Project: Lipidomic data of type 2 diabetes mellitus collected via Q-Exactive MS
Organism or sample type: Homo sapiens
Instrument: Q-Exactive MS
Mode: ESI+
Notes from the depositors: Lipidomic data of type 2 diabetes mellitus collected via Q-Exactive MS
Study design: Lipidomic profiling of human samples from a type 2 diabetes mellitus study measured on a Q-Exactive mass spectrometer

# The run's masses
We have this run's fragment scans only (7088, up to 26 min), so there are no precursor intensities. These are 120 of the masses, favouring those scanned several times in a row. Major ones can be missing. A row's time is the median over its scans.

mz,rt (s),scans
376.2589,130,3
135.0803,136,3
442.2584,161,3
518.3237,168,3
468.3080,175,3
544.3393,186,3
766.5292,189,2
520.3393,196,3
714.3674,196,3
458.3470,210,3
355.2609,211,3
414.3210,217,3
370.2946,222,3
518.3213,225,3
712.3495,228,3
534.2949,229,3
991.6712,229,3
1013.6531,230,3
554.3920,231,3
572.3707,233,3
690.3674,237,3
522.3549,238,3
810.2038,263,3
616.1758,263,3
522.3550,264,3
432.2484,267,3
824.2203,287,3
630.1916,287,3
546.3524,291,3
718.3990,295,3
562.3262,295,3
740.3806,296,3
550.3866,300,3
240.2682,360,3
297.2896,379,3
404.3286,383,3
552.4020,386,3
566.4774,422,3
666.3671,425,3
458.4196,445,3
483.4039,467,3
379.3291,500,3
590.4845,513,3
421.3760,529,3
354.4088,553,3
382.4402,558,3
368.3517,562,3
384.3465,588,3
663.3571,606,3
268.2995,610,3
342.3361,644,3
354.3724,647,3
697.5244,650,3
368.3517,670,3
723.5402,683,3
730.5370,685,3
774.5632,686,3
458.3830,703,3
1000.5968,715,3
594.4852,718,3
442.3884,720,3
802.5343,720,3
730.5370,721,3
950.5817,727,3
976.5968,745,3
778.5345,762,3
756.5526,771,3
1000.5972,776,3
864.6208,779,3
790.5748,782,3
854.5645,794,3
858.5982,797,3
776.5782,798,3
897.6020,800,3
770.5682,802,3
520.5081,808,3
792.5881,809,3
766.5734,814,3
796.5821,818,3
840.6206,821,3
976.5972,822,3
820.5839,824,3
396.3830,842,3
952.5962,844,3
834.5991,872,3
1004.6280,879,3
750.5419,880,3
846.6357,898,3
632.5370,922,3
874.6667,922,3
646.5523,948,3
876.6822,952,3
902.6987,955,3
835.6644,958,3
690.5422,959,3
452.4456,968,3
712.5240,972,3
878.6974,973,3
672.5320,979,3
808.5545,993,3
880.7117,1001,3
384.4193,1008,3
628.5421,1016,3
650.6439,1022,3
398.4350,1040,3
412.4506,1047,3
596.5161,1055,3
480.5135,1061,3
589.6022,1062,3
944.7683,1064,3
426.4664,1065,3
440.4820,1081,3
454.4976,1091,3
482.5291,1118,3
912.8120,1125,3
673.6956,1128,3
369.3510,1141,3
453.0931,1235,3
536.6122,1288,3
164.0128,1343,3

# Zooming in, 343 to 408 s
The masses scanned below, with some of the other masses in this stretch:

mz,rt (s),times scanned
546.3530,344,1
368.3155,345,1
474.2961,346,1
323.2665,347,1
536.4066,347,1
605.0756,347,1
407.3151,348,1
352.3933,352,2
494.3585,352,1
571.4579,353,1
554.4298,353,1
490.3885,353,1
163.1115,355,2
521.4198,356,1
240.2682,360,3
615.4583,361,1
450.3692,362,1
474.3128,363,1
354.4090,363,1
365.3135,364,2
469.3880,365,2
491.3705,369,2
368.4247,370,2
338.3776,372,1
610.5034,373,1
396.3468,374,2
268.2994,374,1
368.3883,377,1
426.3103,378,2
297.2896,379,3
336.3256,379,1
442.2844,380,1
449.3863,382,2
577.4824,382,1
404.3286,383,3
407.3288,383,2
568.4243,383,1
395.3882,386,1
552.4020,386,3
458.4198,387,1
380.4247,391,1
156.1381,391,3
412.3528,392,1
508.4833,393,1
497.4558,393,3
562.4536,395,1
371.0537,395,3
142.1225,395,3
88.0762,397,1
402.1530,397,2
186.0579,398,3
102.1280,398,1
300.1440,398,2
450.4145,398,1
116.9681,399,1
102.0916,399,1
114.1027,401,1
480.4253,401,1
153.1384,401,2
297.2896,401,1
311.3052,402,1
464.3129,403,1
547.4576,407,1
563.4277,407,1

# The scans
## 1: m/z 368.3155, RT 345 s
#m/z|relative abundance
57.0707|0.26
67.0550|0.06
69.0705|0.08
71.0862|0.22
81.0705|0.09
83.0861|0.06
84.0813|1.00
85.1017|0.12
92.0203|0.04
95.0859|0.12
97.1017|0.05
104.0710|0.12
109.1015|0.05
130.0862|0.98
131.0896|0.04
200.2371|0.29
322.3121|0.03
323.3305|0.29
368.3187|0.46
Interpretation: Composition C22H42NO3+; not identified further. May be an in-source fragment. Confidence 1.00.
Annotated peaks: 57.0707 C4H9+; 67.0550 C5H7+; 69.0705 C5H9+; 71.0862 C5H11+; 81.0705 C6H9+; 83.0861 C6H11+; 84.0813 C5H10N+; 85.1017 C6H13+; 95.0859 C7H11+; 97.1017 C7H13+; 104.0710 C4H10NO2+; 109.1015 C8H13+; 130.0862 C6H12NO2+; 200.2371 C13H30N+ loss of C9H12O3; 368.3187 C22H42NO3+ precursor

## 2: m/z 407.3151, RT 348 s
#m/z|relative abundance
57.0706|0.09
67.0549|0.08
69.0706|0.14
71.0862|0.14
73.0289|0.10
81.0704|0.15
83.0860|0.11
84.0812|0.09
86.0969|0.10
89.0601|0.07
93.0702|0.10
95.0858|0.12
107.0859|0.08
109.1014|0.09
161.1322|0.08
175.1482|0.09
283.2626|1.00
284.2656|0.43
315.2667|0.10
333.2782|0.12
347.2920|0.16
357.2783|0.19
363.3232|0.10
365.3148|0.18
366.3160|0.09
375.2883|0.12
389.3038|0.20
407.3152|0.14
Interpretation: Composition C25H43O4+; not identified further. Confidence 0.99.
Annotated peaks: 57.0706 C4H9+; 67.0549 C5H7+; 69.0706 C5H9+; 71.0862 C5H11+; 73.0289 C3H5O2+; 81.0704 C6H9+; 83.0860 C6H11+; 93.0702 C7H9+; 95.0858 C7H11+; 107.0859 C8H11+; 109.1014 C8H13+; 161.1322 C12H17+; 175.1482 C13H19+; 283.2626 C18H35O2+ loss of C7H8O2; 333.2782 C22H37O2+ loss of C3H6O2; 357.2783 C24H37O2+; 407.3152 C25H43O4+ precursor

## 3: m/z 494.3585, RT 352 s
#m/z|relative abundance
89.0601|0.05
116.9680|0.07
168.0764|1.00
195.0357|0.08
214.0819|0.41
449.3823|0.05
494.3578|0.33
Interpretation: Fragments with one fitting formula: 168.0764 C7H10N3O2+, 89.0601 C4H9O2+.

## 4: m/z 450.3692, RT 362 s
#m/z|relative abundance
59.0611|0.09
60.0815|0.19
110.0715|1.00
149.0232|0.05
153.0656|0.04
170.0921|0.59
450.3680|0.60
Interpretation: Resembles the [M+H]+ spectrum of His-C19:0 (CCCCCCCCCCCCCCCCCCC(=O)NC(Cc1ncc[nH]1)C(=O)O, m/z 436.3534); the precursor differs by +CH2. Likely C26H47N3O3, observed as [M+H]+. Likely change: one more CH2 (methylated form or homolog). The link is tentative.
Annotated peaks: 110.0715 C5H8N3+; 170.0921 C7H12N3O2+; 450.3680 C26H48N3O3+ precursor

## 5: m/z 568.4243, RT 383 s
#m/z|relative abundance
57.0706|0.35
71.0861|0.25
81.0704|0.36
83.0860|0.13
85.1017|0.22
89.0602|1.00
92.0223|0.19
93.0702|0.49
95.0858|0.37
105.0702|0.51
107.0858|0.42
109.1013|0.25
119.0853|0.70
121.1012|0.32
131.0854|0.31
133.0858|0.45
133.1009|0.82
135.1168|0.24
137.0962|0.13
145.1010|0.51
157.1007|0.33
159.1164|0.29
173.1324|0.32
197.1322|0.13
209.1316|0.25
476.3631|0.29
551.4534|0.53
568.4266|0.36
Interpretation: Fragments with one fitting formula: 173.1324 C13H17+, 145.1010 C11H13+, 137.0962 C9H13O+, 135.1168 C10H15+, 133.1009 C10H13+, 133.0858 C6H13O3+, 131.0854 C10H11+, 121.1012 C9H13+, 119.0853 C9H11+, 109.1013 C8H13+, 107.0858 C8H11+, 105.0702 C8H9+, 95.0858 C7H11+, 93.0702 C7H9+, 89.0602 C4H9O2+, 85.1017 C6H13+, 83.0860 C6H11+, 81.0704 C6H9+, 71.0861 C5H11+. Often a marker: 133.0858 (polyethylene glycol unit), 89.0602 (polyethylene glycol unit); isomers are possible.

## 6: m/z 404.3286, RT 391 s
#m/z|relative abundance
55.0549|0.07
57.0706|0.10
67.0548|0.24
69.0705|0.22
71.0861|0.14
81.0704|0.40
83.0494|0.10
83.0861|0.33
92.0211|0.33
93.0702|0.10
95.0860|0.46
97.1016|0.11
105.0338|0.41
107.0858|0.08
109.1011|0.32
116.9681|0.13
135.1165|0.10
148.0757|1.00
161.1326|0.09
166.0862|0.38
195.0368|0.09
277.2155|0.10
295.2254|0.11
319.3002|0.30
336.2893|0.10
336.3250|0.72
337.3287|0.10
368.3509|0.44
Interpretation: Fragments with one fitting formula: 161.1326 C12H17+, 135.1165 C10H15+, 109.1011 C8H13+, 107.0858 C8H11+, 97.1016 C7H13+, 95.0860 C7H11+, 93.0702 C7H9+, 83.0861 C6H11+, 83.0494 C5H7O+, 81.0704 C6H9+, 71.0861 C5H11+, 69.0705 C5H9+, 67.0548 C5H7+.

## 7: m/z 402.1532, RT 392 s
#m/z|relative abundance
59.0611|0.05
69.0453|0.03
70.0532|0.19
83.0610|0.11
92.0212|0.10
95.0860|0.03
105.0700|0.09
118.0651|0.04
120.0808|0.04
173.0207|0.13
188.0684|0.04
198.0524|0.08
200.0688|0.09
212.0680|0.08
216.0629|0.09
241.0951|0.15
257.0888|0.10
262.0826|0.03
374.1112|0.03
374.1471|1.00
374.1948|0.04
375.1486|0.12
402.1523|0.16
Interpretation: Fragments with one fitting formula: 105.0700 C8H9+, 83.0610 C4H7N2+. Tentative formulas, best first: C15H25N5O6P+ 0.10.

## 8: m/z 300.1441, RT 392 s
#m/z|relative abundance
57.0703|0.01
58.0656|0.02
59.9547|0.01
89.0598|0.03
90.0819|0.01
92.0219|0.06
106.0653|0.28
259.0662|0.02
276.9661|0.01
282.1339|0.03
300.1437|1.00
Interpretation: Tentative formulas, best first: C14H22NO6+ 0.86. The first would be C14H21NO6 as [M+H]+. If C14H22NO6+: assigned product ions: 282.1339 C14H20NO5+, 106.0653 C7H8N+, 89.0598 C4H9O2+, 58.0656 C3H8N+, 57.0703 C4H9+.

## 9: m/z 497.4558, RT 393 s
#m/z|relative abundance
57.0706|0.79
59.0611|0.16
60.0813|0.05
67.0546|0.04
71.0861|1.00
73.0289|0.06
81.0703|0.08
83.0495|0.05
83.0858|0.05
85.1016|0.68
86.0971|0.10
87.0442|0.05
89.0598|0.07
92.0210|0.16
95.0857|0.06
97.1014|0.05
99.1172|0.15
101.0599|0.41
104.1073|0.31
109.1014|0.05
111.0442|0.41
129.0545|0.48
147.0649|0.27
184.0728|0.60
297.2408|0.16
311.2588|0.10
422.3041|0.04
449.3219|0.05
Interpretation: Fragments with one fitting formula: 129.0545 C6H9O3+, 111.0442 C6H7O2+, 104.1073 C5H14NO+, 101.0599 C5H9O2+, 99.1172 C7H15+, 95.0857 C7H11+, 89.0598 C4H9O2+, 87.0442 C4H7O2+, 86.0971 C5H12N+, 85.1016 C6H13+, 83.0858 C6H11+, 81.0703 C6H9+, 73.0289 C3H5O2+, 71.0861 C5H11+. Often a marker: 104.1073 (choline); isomers are possible.

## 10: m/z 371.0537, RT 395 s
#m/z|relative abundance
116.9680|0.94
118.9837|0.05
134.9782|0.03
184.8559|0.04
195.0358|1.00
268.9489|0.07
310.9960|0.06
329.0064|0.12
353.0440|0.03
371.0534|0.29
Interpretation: Likely metal adduct ion. Confidence 0.78.

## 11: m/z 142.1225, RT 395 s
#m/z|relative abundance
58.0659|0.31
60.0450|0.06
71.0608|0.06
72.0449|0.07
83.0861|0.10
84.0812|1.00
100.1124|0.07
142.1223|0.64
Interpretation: Ion C8H16NO+, likely [M+H]+ of C8H15NO; structure open. Confidence 0.72.
Annotated peaks: 58.0659 C3H8N+ loss of C5H8O; 60.0450 C2H6NO+ loss of C6H10; 72.0449 C3H6NO+ loss of C5H10; 83.0861 C6H11+ loss of C2H5NO; 84.0812 C5H10N+ loss of C3H6O; 100.1124 C6H14N+ loss of C2H2O; 142.1223 C8H16NO+ precursor

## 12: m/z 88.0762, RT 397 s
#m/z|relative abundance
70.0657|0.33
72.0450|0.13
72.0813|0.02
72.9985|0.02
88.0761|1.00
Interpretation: Ion C4H10NO+, likely [M+H]+ of C4H9NO; structure open. Confidence 0.83.
Annotated peaks: 70.0657 C4H8N+ loss of H2O; 72.0450 C3H6NO+ loss of CH4; 88.0761 C4H10NO+ precursor

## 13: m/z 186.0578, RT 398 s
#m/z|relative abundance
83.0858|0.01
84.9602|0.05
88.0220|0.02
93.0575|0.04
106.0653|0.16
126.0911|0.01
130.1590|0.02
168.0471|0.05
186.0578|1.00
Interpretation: Tentative composition C8H12NO2S+. Confidence 0.62.
Annotated peaks: 83.0858 C6H11+ loss of C2HNO2S; 88.0220 C3H6NS+ loss of C5H6O2; 93.0575 C6H7N+•; 106.0653 C7H8N+ loss of CH4O2S; 168.0471 C8H10NOS+ loss of H2O; 186.0578 C8H12NO2S+ precursor

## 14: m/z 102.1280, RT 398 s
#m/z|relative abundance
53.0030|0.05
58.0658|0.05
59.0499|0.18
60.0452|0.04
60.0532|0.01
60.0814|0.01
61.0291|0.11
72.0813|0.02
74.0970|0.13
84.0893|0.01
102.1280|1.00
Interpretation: Tentative composition C6H16N+.

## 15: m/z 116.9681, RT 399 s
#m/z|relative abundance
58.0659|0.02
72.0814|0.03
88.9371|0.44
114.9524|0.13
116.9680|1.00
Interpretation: Likely inorganic or metal-containing ion. Confidence 0.80.

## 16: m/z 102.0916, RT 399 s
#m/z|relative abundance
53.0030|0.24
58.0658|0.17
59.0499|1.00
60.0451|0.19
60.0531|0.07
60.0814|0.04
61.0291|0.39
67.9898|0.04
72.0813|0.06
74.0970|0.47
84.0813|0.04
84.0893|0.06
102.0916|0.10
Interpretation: Tentative composition C5H12NO+. Confidence 0.90.
Annotated peaks: 58.0658 C3H8N+ loss of C2H4O; 59.0499 C3H7O+ loss of C2H5N; 60.0451 C2H6NO+ loss of C3H6; 72.0813 C4H10N+ loss of CH2O; 74.0970 C4H12N+ loss of CO; 102.0916 C5H12NO+ precursor

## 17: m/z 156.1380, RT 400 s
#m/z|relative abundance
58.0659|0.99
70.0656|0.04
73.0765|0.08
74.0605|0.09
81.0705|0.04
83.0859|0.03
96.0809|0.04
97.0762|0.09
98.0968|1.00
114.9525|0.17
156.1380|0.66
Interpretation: Tentatively Triacetonamine, CC1(C)CC(=O)CC(C)(C)N1 (C9H17NO, [M+H]+). Confidence 0.66.
Possible structures for C9H17NO [M+H]+ (probability): Triacetonamine, CC1(C)CC(=O)CC(C)(C)N1, p=0.66; none of these, p=0.34
Annotated peaks: 58.0659 C3H8N+ loss of C6H10O; 74.0605 C3H8NO+ loss of C6H10; 81.0705 C6H9+ loss of C3H9NO; 96.0809 C6H10N+ loss of C3H8O; 98.0968 C6H12N+ loss of C3H6O; 156.1380 C9H18NO+ precursor

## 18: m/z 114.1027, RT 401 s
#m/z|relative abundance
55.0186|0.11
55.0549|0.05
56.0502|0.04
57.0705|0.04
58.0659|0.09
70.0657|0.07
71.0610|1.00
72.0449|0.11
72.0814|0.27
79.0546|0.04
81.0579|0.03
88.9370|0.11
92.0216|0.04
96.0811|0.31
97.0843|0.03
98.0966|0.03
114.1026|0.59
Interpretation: Ion C5H12N3+, likely [M+H]+ of C5H11N3; structure open. Confidence 0.72.
Annotated peaks: 55.0549 C4H7+ loss of CH5N3; 56.0502 C3H6N+ loss of C2H6N2; 57.0705 C4H9+ loss of CH3N3; 58.0659 C3H8N+ loss of C2H4N2; 70.0657 C4H8N+ loss of CH4N2; 71.0610 C3H7N2+ loss of C2H5N; 72.0814 C4H10N+ loss of CH2N2; 114.1026 C5H12N3+ precursor

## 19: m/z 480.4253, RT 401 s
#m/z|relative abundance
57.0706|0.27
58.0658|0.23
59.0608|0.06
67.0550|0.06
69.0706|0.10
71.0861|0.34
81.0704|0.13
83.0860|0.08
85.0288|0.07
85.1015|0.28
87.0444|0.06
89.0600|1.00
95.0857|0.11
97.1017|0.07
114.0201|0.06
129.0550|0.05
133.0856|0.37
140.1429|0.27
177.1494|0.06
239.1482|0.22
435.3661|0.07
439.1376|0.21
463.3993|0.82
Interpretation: Composition C26H58NO6+; not identified further. Confidence 0.99.
Annotated peaks: 57.0706 C4H9+; 67.0550 C5H7+; 69.0706 C5H9+; 71.0861 C5H11+; 81.0704 C6H9+; 83.0860 C6H11+; 85.0288 C4H5O2+; 85.1015 C6H13+; 87.0444 C4H7O2+; 95.0857 C7H11+; 97.1017 C7H13+; 129.0550 C6H9O3+; 177.1494 C9H21O3+; 463.3993 C26H55O6+ loss of NH3

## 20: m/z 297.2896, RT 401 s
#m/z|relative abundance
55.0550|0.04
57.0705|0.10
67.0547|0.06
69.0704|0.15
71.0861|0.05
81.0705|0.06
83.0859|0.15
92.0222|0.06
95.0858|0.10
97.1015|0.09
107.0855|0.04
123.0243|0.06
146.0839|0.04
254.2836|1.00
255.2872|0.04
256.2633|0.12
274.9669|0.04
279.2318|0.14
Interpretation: Tentative composition C18H37N2O+.

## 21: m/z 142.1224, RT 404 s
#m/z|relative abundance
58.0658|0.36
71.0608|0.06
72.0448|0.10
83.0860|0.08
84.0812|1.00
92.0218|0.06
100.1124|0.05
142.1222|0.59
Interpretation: Ion C8H16NO+, likely [M+H]+ of C8H15NO; structure open. Confidence 0.72.
Annotated peaks: 58.0658 C3H8N+ loss of C5H8O; 72.0448 C3H6NO+ loss of C5H10; 83.0860 C6H11+ loss of C2H5NO; 84.0812 C5H10N+ loss of C3H6O; 100.1124 C6H14N+ loss of C2H2O; 142.1222 C8H16NO+ precursor

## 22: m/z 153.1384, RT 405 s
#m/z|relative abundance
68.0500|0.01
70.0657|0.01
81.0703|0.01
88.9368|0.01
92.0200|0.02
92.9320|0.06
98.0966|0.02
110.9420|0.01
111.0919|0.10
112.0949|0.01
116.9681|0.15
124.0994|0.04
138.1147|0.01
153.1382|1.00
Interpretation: Composition C9H17N2+; not identified further.

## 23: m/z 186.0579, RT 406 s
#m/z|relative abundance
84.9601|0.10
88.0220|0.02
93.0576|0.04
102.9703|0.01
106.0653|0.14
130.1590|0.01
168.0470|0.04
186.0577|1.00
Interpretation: Tentative composition C8H12NO2S+. Confidence 0.62.
Annotated peaks: 88.0220 C3H6NS+ loss of C5H6O2; 93.0576 C6H7N+•; 106.0653 C7H8N+ loss of CH4O2S; 168.0470 C8H10NOS+ loss of H2O; 186.0577 C8H12NO2S+ precursor

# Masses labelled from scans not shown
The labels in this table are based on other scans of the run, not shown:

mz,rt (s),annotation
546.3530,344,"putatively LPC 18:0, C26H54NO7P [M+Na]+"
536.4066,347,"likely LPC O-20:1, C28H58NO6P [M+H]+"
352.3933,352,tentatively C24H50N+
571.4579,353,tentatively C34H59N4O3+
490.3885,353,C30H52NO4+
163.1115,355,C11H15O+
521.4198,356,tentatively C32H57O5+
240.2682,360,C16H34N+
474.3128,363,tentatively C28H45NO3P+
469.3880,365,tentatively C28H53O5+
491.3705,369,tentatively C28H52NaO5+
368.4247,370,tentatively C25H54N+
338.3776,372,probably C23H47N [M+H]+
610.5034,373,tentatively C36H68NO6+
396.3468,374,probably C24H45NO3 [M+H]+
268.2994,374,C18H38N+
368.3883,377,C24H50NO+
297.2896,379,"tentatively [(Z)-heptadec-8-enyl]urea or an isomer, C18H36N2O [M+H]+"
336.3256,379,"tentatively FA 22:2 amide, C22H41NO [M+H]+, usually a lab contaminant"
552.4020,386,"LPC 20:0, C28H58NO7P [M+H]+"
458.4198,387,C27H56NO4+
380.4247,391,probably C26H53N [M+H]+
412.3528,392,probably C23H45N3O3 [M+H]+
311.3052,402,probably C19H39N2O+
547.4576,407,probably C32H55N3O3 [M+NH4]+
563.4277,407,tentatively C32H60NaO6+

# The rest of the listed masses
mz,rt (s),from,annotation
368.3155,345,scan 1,C22H42NO3+
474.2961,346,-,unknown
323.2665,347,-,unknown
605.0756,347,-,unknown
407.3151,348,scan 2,C25H43O4+
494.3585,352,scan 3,unknown
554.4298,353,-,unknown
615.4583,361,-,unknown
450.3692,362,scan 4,probably C26H47N3O3 [M+H]+
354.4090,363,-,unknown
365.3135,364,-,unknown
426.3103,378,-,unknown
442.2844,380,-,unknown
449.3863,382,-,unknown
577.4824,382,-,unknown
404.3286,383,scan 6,unknown
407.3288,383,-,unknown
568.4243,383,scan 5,unknown
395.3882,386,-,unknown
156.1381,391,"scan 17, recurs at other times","tentatively Triacetonamine, C9H17NO [M+H]+, usually a lab contaminant (perhaps background, or a peak's tail)"
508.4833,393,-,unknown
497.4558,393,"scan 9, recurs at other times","unknown (perhaps background, or a peak's tail)"
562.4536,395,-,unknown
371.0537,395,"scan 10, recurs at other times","probably a metal adduct ion (perhaps background, or a peak's tail)"
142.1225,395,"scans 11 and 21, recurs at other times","probably C8H15NO [M+H]+ (perhaps background, or a peak's tail)"
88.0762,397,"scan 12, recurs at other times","probably C4H9NO [M+H]+ (perhaps background, or a peak's tail)"
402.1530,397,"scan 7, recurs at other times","unknown (perhaps background, or a peak's tail)"
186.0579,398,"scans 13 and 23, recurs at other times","tentatively C8H12NO2S+ (perhaps background, or a peak's tail)"
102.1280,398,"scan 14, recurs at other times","tentatively C6H16N+ (perhaps background, or a peak's tail)"
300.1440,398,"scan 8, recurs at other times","unknown (perhaps background, or a peak's tail)"
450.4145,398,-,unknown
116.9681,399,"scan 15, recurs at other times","probably an inorganic or metal-containing ion (perhaps background, or a peak's tail)"
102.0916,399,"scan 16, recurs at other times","tentatively C5H12NO+ (perhaps background, or a peak's tail)"
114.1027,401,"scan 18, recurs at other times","probably C5H11N3 [M+H]+ (perhaps background, or a peak's tail)"
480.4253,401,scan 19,C26H58NO6+
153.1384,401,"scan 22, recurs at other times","probably C9H17N2+ (perhaps background, or a peak's tail)"
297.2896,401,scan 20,tentatively C18H37N2O+
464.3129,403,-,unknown